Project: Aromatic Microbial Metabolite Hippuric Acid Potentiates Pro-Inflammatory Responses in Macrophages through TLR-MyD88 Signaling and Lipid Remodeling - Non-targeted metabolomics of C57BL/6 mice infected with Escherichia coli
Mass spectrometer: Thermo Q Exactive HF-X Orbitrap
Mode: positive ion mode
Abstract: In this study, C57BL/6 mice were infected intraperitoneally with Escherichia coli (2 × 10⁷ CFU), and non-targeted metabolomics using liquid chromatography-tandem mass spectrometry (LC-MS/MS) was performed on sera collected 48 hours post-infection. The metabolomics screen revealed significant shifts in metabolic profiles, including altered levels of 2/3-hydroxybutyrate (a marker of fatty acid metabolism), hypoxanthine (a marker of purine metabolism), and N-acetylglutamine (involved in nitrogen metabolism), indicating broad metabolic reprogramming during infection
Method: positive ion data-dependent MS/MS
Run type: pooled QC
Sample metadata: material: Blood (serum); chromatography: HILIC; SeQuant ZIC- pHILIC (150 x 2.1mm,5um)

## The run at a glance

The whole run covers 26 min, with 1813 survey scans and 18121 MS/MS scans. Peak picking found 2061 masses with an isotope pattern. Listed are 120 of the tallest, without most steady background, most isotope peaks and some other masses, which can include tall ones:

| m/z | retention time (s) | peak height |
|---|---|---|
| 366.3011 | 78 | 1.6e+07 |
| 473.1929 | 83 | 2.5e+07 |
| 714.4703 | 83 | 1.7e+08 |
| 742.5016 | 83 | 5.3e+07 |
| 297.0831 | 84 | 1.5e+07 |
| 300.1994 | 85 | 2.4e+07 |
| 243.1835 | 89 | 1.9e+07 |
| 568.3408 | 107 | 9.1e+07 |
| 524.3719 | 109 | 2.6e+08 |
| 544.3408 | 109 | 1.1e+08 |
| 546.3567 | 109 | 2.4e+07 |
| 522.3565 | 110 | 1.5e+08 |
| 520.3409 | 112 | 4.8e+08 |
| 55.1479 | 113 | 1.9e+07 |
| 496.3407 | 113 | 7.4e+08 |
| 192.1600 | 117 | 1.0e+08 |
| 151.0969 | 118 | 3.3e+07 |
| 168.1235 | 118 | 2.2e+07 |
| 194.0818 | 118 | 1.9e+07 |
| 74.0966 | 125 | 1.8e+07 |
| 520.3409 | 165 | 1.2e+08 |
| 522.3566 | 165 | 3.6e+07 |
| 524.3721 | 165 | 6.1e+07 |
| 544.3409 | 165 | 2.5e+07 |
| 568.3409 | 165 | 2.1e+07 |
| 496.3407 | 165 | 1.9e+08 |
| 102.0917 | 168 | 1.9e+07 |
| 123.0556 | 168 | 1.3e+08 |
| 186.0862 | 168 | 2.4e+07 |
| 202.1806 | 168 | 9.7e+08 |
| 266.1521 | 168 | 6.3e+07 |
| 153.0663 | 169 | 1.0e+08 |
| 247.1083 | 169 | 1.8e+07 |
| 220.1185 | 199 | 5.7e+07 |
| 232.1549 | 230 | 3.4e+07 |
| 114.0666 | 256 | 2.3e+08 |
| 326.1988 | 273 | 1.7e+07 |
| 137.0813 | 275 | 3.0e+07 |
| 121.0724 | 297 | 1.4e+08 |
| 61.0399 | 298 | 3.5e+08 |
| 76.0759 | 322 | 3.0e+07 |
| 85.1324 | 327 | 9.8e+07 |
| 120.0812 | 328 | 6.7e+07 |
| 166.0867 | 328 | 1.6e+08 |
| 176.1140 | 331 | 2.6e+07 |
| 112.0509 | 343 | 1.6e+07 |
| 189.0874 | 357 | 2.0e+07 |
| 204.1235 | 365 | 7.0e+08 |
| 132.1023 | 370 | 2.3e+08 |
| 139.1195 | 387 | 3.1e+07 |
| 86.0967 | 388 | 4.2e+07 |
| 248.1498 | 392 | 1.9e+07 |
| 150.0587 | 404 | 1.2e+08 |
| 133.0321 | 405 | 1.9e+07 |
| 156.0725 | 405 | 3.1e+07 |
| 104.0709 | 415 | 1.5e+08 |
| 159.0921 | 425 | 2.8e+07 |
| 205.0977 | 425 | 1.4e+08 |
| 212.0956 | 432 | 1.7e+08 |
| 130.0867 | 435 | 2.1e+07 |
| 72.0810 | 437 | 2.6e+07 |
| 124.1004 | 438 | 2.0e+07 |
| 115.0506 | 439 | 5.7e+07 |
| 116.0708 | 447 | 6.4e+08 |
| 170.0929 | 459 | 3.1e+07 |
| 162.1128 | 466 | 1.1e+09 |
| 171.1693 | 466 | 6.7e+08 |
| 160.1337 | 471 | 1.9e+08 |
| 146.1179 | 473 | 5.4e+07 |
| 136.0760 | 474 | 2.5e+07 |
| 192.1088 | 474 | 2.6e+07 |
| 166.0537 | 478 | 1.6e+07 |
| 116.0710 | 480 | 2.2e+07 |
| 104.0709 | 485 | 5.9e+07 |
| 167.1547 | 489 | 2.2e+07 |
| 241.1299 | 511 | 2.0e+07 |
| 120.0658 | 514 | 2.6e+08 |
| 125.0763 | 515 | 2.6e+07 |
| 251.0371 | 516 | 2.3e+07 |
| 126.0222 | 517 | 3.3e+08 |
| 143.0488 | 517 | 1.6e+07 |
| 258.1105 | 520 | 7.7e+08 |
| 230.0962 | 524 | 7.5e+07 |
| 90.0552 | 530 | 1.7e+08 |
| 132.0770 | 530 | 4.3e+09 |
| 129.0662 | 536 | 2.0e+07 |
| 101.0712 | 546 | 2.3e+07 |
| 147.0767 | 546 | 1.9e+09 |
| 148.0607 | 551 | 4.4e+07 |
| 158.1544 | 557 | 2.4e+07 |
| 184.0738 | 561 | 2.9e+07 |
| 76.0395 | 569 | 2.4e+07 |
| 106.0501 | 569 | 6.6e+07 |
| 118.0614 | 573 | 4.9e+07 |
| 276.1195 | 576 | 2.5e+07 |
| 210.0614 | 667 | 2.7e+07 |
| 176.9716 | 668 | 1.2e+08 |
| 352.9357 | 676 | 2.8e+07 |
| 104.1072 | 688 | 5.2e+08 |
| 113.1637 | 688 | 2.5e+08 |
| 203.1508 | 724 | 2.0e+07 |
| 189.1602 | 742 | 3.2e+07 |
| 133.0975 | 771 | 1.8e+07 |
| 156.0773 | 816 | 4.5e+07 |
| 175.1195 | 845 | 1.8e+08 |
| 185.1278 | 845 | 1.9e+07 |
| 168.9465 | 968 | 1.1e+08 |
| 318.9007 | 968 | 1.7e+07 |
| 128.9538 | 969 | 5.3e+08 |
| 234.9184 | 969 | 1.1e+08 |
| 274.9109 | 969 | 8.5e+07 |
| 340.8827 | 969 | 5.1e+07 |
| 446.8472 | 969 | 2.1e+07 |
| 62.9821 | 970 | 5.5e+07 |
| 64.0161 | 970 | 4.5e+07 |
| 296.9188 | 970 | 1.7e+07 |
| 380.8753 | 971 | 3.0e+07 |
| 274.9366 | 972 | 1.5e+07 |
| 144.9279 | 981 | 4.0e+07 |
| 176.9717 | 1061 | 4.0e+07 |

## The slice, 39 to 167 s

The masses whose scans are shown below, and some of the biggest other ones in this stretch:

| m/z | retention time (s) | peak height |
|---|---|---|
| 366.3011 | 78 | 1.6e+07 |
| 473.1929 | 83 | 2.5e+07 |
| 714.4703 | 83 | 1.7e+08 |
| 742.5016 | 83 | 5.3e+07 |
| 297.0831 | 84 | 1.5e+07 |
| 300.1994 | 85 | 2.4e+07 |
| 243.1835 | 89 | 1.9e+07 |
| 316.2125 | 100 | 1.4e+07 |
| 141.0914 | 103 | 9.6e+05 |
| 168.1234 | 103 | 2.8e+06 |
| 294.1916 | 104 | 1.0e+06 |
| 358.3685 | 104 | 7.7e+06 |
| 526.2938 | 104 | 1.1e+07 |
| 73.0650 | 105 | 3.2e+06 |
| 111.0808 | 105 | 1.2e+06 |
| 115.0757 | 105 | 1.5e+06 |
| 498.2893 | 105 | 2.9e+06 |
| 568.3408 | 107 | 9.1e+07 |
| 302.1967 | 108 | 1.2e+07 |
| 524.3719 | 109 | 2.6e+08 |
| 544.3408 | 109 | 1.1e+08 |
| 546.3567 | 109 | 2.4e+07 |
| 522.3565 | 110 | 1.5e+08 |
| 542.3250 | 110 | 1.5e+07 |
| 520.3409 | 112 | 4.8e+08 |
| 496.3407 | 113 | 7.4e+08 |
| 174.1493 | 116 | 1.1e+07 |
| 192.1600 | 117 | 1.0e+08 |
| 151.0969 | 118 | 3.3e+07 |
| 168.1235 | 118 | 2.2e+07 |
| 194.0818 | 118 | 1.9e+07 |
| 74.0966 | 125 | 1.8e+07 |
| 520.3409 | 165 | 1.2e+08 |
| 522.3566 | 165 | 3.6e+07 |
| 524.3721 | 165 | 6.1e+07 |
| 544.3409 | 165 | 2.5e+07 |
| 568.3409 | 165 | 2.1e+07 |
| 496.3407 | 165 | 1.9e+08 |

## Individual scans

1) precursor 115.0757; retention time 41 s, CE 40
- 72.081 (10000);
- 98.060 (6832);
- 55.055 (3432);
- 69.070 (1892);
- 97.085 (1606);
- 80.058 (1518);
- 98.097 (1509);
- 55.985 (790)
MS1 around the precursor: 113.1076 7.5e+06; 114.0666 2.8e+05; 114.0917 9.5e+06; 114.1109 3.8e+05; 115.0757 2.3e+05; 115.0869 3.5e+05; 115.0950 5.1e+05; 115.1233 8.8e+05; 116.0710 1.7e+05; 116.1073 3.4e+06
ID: C6H11O2+; most likely C6H10O2 as [M+H]+. No structure assigned. The spectrum may be mixed.

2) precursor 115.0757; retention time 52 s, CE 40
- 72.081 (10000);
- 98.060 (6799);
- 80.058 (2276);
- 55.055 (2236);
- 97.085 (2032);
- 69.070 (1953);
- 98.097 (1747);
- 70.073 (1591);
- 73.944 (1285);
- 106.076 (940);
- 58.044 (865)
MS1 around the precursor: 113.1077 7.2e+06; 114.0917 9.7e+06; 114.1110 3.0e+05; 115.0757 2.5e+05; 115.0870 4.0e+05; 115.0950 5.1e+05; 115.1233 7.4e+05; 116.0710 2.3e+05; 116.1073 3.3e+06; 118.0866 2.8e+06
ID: C6H11O2+; most likely C6H10O2 as [M+H]+. No structure assigned. The spectrum may be mixed.

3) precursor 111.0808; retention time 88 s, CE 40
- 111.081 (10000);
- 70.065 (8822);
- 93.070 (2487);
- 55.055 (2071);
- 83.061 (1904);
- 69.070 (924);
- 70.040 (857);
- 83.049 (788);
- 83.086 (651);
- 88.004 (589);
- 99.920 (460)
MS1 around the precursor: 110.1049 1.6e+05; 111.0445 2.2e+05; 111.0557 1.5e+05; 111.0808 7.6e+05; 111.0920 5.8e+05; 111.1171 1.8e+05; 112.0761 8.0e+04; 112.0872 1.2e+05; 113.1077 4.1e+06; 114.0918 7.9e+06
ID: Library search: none. No confident formula. Fragments with one fitting formula: 93.070 C7H9+, 83.086 C6H11+, 83.061 C4H7N2+, 83.049 C5H7O+, 70.065 C4H8N+, 70.040 C2H4N3+, 69.070 C5H9+, 55.055 C4H7+. Commonly read as 70.065 (proline immonium), though other structures fit. The spectrum may be mixed.

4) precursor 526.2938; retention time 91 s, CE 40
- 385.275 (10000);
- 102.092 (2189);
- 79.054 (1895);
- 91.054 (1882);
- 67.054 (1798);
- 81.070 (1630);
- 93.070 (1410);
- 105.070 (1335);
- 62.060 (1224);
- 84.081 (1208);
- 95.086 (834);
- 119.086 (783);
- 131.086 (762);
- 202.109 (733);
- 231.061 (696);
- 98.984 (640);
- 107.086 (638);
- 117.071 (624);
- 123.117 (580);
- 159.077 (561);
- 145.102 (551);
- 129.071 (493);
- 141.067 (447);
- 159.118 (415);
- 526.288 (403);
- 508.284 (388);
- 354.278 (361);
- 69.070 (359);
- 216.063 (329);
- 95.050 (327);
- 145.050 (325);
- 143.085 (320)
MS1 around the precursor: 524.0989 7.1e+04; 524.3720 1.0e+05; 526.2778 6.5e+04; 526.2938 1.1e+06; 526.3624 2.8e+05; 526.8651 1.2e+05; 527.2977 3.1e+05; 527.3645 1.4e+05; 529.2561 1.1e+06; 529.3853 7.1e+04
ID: Fragments are those of a lysophosphatidylethanolamine. Mass fits LPE 22:6, C27H44NO7P, as [M+H]+.
Peaks: 526.288: C27H45NO7P+ precursor; 385.275: C25H37O3+; 202.109: C9H16NO4+; 159.118: C12H15+; 145.102: C11H13+; 141.067: C4H14O3P+; 131.086: C10H11+; 129.071: C10H9+; 123.117: C9H15+; 119.086: C9H11+; 117.071: C9H9+; 107.086: C8H11+; 105.070: C8H9+; 102.092: C5H12NO+; 98.984: H4O4P+; 95.086: C7H11+; 93.070: C7H9+; 91.054: C7H7+; 84.081: C5H10N+; 81.070: C6H9+; 79.054: C6H7+; 67.054: C5H7+; 62.060: C2H8NO+

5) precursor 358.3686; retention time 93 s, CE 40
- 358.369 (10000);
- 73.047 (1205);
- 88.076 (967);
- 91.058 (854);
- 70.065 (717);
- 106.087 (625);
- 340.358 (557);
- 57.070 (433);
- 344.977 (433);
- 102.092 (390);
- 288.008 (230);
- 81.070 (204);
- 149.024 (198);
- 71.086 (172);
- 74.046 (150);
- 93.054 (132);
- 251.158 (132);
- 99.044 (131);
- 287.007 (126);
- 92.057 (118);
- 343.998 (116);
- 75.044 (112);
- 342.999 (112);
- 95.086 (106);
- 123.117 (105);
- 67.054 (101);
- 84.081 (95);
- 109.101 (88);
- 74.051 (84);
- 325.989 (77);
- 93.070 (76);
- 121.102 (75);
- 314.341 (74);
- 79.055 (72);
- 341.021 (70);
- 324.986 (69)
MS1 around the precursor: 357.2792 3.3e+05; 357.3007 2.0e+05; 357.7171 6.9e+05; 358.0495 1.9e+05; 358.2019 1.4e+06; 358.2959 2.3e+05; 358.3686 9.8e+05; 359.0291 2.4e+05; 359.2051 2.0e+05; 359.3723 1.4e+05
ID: The ion is C22H48NO2+. (p = 0.99) The spectrum may be mixed.
Peaks: 358.369: C22H48NO2+ precursor; 340.358: C22H46NO+; 123.117: C9H15+; 121.102: C9H13+; 109.101: C8H13+; 95.086: C7H11+; 93.070: C7H9+; 81.070: C6H9+; 79.055: C6H7+; 75.044: C3H7O2+; 71.086: C5H11+; 67.054: C5H7+; 57.070: C4H9+

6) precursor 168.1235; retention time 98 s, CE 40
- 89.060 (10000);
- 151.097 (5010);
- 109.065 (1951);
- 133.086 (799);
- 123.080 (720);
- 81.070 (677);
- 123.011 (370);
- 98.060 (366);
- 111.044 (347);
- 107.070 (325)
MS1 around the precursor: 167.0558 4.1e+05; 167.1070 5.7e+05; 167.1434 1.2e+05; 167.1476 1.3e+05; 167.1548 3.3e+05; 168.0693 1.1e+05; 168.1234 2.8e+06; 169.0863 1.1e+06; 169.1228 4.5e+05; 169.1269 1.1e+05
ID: Likely Triethylene glycol, OCCOCCOCCO (C6H14O4, [M+NH4]+). (p = 0.79).
Peaks: 151.097: C6H15O4+; 133.086: C6H13O3+; 89.060: C4H9O2+ (*CCOCCO)
Structure candidates for C6H14O4 [M+NH4]+, most likely first: Triethylene glycol, OCCOCCOCCO, p=0.79; not listed, p=0.21

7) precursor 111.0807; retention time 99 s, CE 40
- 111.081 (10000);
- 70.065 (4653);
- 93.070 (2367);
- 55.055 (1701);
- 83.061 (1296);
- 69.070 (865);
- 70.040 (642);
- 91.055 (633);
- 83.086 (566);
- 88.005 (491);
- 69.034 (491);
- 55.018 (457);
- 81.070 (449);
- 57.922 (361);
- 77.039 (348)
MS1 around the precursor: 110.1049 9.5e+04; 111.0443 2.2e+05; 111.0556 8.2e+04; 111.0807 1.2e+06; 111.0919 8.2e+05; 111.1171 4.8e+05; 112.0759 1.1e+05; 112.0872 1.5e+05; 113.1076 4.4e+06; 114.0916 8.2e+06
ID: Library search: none. No confident formula. Neutral losses: H2O to 93.070. Fragments with one fitting formula: 93.070 C7H9+, 83.086 C6H11+, 83.061 C4H7N2+, 81.070 C6H9+, 70.065 C4H8N+, 70.040 C2H4N3+, 69.070 C5H9+, 69.034 C4H5O+, 55.055 C4H7+, 55.018 C3H3O+. Commonly read as 70.065 (proline immonium), though other structures fit. The spectrum may be mixed.

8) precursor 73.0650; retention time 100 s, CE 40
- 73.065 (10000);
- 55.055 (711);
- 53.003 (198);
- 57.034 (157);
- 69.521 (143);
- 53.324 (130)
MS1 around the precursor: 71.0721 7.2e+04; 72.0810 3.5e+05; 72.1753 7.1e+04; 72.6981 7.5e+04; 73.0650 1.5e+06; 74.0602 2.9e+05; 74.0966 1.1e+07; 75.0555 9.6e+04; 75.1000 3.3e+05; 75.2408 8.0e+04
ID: C4H9O+; most likely C4H8O as [M+H]+. No structure assigned. (p = 0.92).
Peaks: 73.065: C4H9O+ precursor; 57.034: C3H5O+; 55.055: C4H7+
Structure candidates for C4H8O [M+H]+, most likely first: 2-methylpropanal, CC(C)C=O, p=0.07; Butanone, CCC(C)=O, p=0.07; Butanal, CCCC=O, p=0.07; Tetrahydrofuran, C1CCOC1, p=0.05; not listed, p=0.74

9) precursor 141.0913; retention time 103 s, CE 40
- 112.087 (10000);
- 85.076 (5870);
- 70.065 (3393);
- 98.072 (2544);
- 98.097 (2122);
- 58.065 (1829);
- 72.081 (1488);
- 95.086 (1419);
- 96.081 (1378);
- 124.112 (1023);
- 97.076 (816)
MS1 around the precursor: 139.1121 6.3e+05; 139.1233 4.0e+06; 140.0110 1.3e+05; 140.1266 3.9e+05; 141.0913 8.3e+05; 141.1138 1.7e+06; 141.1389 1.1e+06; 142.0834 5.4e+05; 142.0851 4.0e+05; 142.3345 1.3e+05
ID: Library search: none. No confident formula. Fragments with one fitting formula: 112.087 C5H10N3+, 98.072 C4H8N3+, 97.076 C5H9N2+, 96.081 C6H10N+, 95.086 C7H11+, 85.076 C4H9N2+, 72.081 C4H10N+, 70.065 C4H8N+. Commonly read as 70.065 (proline immonium), though other structures fit. The spectrum may be mixed.

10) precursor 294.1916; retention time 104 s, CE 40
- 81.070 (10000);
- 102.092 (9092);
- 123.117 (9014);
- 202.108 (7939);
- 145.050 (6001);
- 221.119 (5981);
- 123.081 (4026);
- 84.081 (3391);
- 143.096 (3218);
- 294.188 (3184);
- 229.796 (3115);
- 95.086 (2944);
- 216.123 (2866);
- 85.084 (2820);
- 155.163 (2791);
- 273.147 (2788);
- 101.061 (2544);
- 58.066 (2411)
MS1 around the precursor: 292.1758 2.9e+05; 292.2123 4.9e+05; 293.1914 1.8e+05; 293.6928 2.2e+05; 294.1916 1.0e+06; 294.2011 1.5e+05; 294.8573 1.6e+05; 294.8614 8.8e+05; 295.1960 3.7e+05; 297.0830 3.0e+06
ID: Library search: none. No confident formula. Fragments with one fitting formula: 102.092 C5H12NO+, 101.061 C5H9O2+, 84.081 C5H10N+, 81.070 C6H9+, 58.066 C3H8N+. Commonly read as 84.081 (lysine or pipecolate immonium), though other structures fit.

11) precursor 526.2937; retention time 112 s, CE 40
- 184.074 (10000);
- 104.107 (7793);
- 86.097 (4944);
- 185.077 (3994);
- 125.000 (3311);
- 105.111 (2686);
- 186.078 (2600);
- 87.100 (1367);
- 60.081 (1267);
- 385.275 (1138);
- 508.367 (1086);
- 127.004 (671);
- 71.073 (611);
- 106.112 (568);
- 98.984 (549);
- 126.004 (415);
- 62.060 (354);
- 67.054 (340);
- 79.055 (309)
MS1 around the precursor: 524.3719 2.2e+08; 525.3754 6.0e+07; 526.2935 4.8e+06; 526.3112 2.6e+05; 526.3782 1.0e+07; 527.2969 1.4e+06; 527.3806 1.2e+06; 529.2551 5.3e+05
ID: The ion is C27H45NO7P+. This scan alone may not settle the call. (p = 0.93) The spectrum may be mixed.
Peaks: 385.275: C25H37O3+; 184.074: C5H15NO4P+; 125.000: C2H6O4P+; 104.107: C5H14NO+; 98.984: H4O4P+; 86.097: C5H12N+; 60.081: C3H10N+

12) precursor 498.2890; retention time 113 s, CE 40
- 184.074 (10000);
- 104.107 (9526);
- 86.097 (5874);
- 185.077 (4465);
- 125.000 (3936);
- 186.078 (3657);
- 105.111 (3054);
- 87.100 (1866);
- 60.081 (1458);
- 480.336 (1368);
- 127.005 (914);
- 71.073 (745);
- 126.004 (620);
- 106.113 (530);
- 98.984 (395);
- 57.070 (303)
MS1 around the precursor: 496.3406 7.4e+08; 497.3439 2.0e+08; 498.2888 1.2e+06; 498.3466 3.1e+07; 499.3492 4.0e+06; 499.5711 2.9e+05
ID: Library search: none. No confident formula. Fragments with one fitting formula: 104.107 C5H14NO+, 86.097 C5H12N+, 60.081 C3H10N+. Commonly read as 104.107 (choline), though other structures fit. The spectrum may be mixed.

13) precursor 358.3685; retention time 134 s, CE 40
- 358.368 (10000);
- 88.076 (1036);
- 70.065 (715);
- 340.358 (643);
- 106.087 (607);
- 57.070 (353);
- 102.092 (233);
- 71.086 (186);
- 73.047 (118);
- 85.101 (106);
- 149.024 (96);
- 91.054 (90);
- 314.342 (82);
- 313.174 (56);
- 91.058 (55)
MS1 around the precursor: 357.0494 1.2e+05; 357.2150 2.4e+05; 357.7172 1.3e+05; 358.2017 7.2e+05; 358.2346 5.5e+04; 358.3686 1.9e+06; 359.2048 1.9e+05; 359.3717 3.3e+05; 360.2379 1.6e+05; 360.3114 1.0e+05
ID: The ion is C22H48NO2+. (p = 1.00).
Peaks: 358.368: C22H48NO2+ precursor; 340.358: C22H46NO+; 314.342: C20H44NO+; 85.101: C6H13+; 71.086: C5H11+; 57.070: C4H9+

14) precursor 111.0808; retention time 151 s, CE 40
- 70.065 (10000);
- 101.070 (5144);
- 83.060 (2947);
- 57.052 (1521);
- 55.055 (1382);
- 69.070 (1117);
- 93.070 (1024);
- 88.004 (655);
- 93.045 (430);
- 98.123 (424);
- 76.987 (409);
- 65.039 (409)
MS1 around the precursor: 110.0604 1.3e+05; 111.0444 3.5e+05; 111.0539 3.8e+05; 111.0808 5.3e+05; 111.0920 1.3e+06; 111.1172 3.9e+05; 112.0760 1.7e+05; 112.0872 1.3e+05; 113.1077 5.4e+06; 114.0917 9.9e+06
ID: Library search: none. No confident formula. Fragments with one fitting formula: 93.070 C7H9+, 83.060 C4H7N2+, 70.065 C4H8N+, 69.070 C5H9+, 55.055 C4H7+. Commonly read as 70.065 (proline immonium), though other structures fit. The spectrum may be mixed.

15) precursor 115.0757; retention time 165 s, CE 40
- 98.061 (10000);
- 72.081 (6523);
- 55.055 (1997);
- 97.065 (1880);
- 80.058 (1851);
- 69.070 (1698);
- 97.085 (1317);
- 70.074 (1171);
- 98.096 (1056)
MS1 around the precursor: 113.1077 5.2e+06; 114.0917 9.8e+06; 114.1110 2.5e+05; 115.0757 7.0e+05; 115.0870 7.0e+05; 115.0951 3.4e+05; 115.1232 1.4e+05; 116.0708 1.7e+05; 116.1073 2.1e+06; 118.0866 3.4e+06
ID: C6H11O2+; most likely C6H10O2 as [M+H]+. No structure assigned. The spectrum may be mixed.

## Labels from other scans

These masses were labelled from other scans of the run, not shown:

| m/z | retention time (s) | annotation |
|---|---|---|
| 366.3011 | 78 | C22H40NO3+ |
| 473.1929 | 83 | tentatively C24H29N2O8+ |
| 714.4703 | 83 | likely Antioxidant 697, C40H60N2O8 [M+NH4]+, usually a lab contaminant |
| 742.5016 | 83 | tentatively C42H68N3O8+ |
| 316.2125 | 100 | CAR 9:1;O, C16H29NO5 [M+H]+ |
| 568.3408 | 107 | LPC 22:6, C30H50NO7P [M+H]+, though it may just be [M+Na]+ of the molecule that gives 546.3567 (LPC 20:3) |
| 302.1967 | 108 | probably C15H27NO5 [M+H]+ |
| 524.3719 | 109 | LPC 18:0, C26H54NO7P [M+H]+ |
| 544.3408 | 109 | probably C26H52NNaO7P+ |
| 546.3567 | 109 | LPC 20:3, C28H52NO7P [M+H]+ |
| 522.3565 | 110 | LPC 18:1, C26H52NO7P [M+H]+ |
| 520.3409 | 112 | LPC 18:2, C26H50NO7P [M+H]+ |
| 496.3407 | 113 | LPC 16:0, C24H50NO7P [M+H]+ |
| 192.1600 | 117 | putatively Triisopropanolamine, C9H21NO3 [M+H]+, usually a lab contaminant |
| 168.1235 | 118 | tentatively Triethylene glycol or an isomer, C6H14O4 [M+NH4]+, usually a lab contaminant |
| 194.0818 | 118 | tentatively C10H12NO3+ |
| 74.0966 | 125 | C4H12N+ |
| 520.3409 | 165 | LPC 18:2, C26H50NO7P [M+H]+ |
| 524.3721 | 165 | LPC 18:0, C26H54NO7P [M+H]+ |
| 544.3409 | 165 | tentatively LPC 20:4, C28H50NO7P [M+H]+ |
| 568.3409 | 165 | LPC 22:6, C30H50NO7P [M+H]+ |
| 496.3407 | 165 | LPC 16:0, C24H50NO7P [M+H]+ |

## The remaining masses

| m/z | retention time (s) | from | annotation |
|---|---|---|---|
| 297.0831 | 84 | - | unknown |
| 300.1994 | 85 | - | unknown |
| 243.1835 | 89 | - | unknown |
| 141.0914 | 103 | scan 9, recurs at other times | unknown (perhaps background, or a peak's tail) |
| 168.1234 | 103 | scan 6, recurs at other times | likely Triethylene glycol, C6H14O4 [M+NH4]+, usually a lab contaminant (perhaps background, or a peak's tail) |
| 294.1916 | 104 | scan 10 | unknown |
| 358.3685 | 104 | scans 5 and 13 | C22H48NO2+ (the spectrum may be mixed) |
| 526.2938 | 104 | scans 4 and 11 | LPE 22:6, C27H44NO7P [M+H]+ |
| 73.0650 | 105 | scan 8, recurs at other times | probably C4H8O [M+H]+ (perhaps background, or a peak's tail) |
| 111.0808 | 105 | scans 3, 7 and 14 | unknown |
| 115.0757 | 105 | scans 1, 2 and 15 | probably C6H10O2 [M+H]+ (the spectrum may be mixed) |
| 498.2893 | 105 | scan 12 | unknown |
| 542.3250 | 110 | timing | probably [M+Na]+ of the molecule that gives 520.3409 (LPC 18:2) |
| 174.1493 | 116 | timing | probably [M+H-H2O]+ of the molecule that gives 192.1600 (putatively Triisopropanolamine), usually a lab contaminant |
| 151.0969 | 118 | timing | probably [M+H]+ of the molecule that gives 168.1235 (tentatively Triethylene glycol or an isomer), usually a lab contaminant |
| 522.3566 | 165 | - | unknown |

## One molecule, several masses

- At 112 s, 2 masses probably come from one molecule, LPC 18:2 (C26H50NO7P): 520.3409 [M+H]+ and 542.3250 [M+Na]+.
- At 117 s, 2 masses probably come from one molecule, putatively Triisopropanolamine (C9H21NO3), usually a lab contaminant: 192.1600 [M+H]+ and 174.1493 [M+H-H2O]+.
- At 118 s, 2 masses probably come from one molecule, tentatively Triethylene glycol or an isomer (C6H14O4), usually a lab contaminant: 168.1235 [M+NH4]+ and 151.0969 [M+H]+.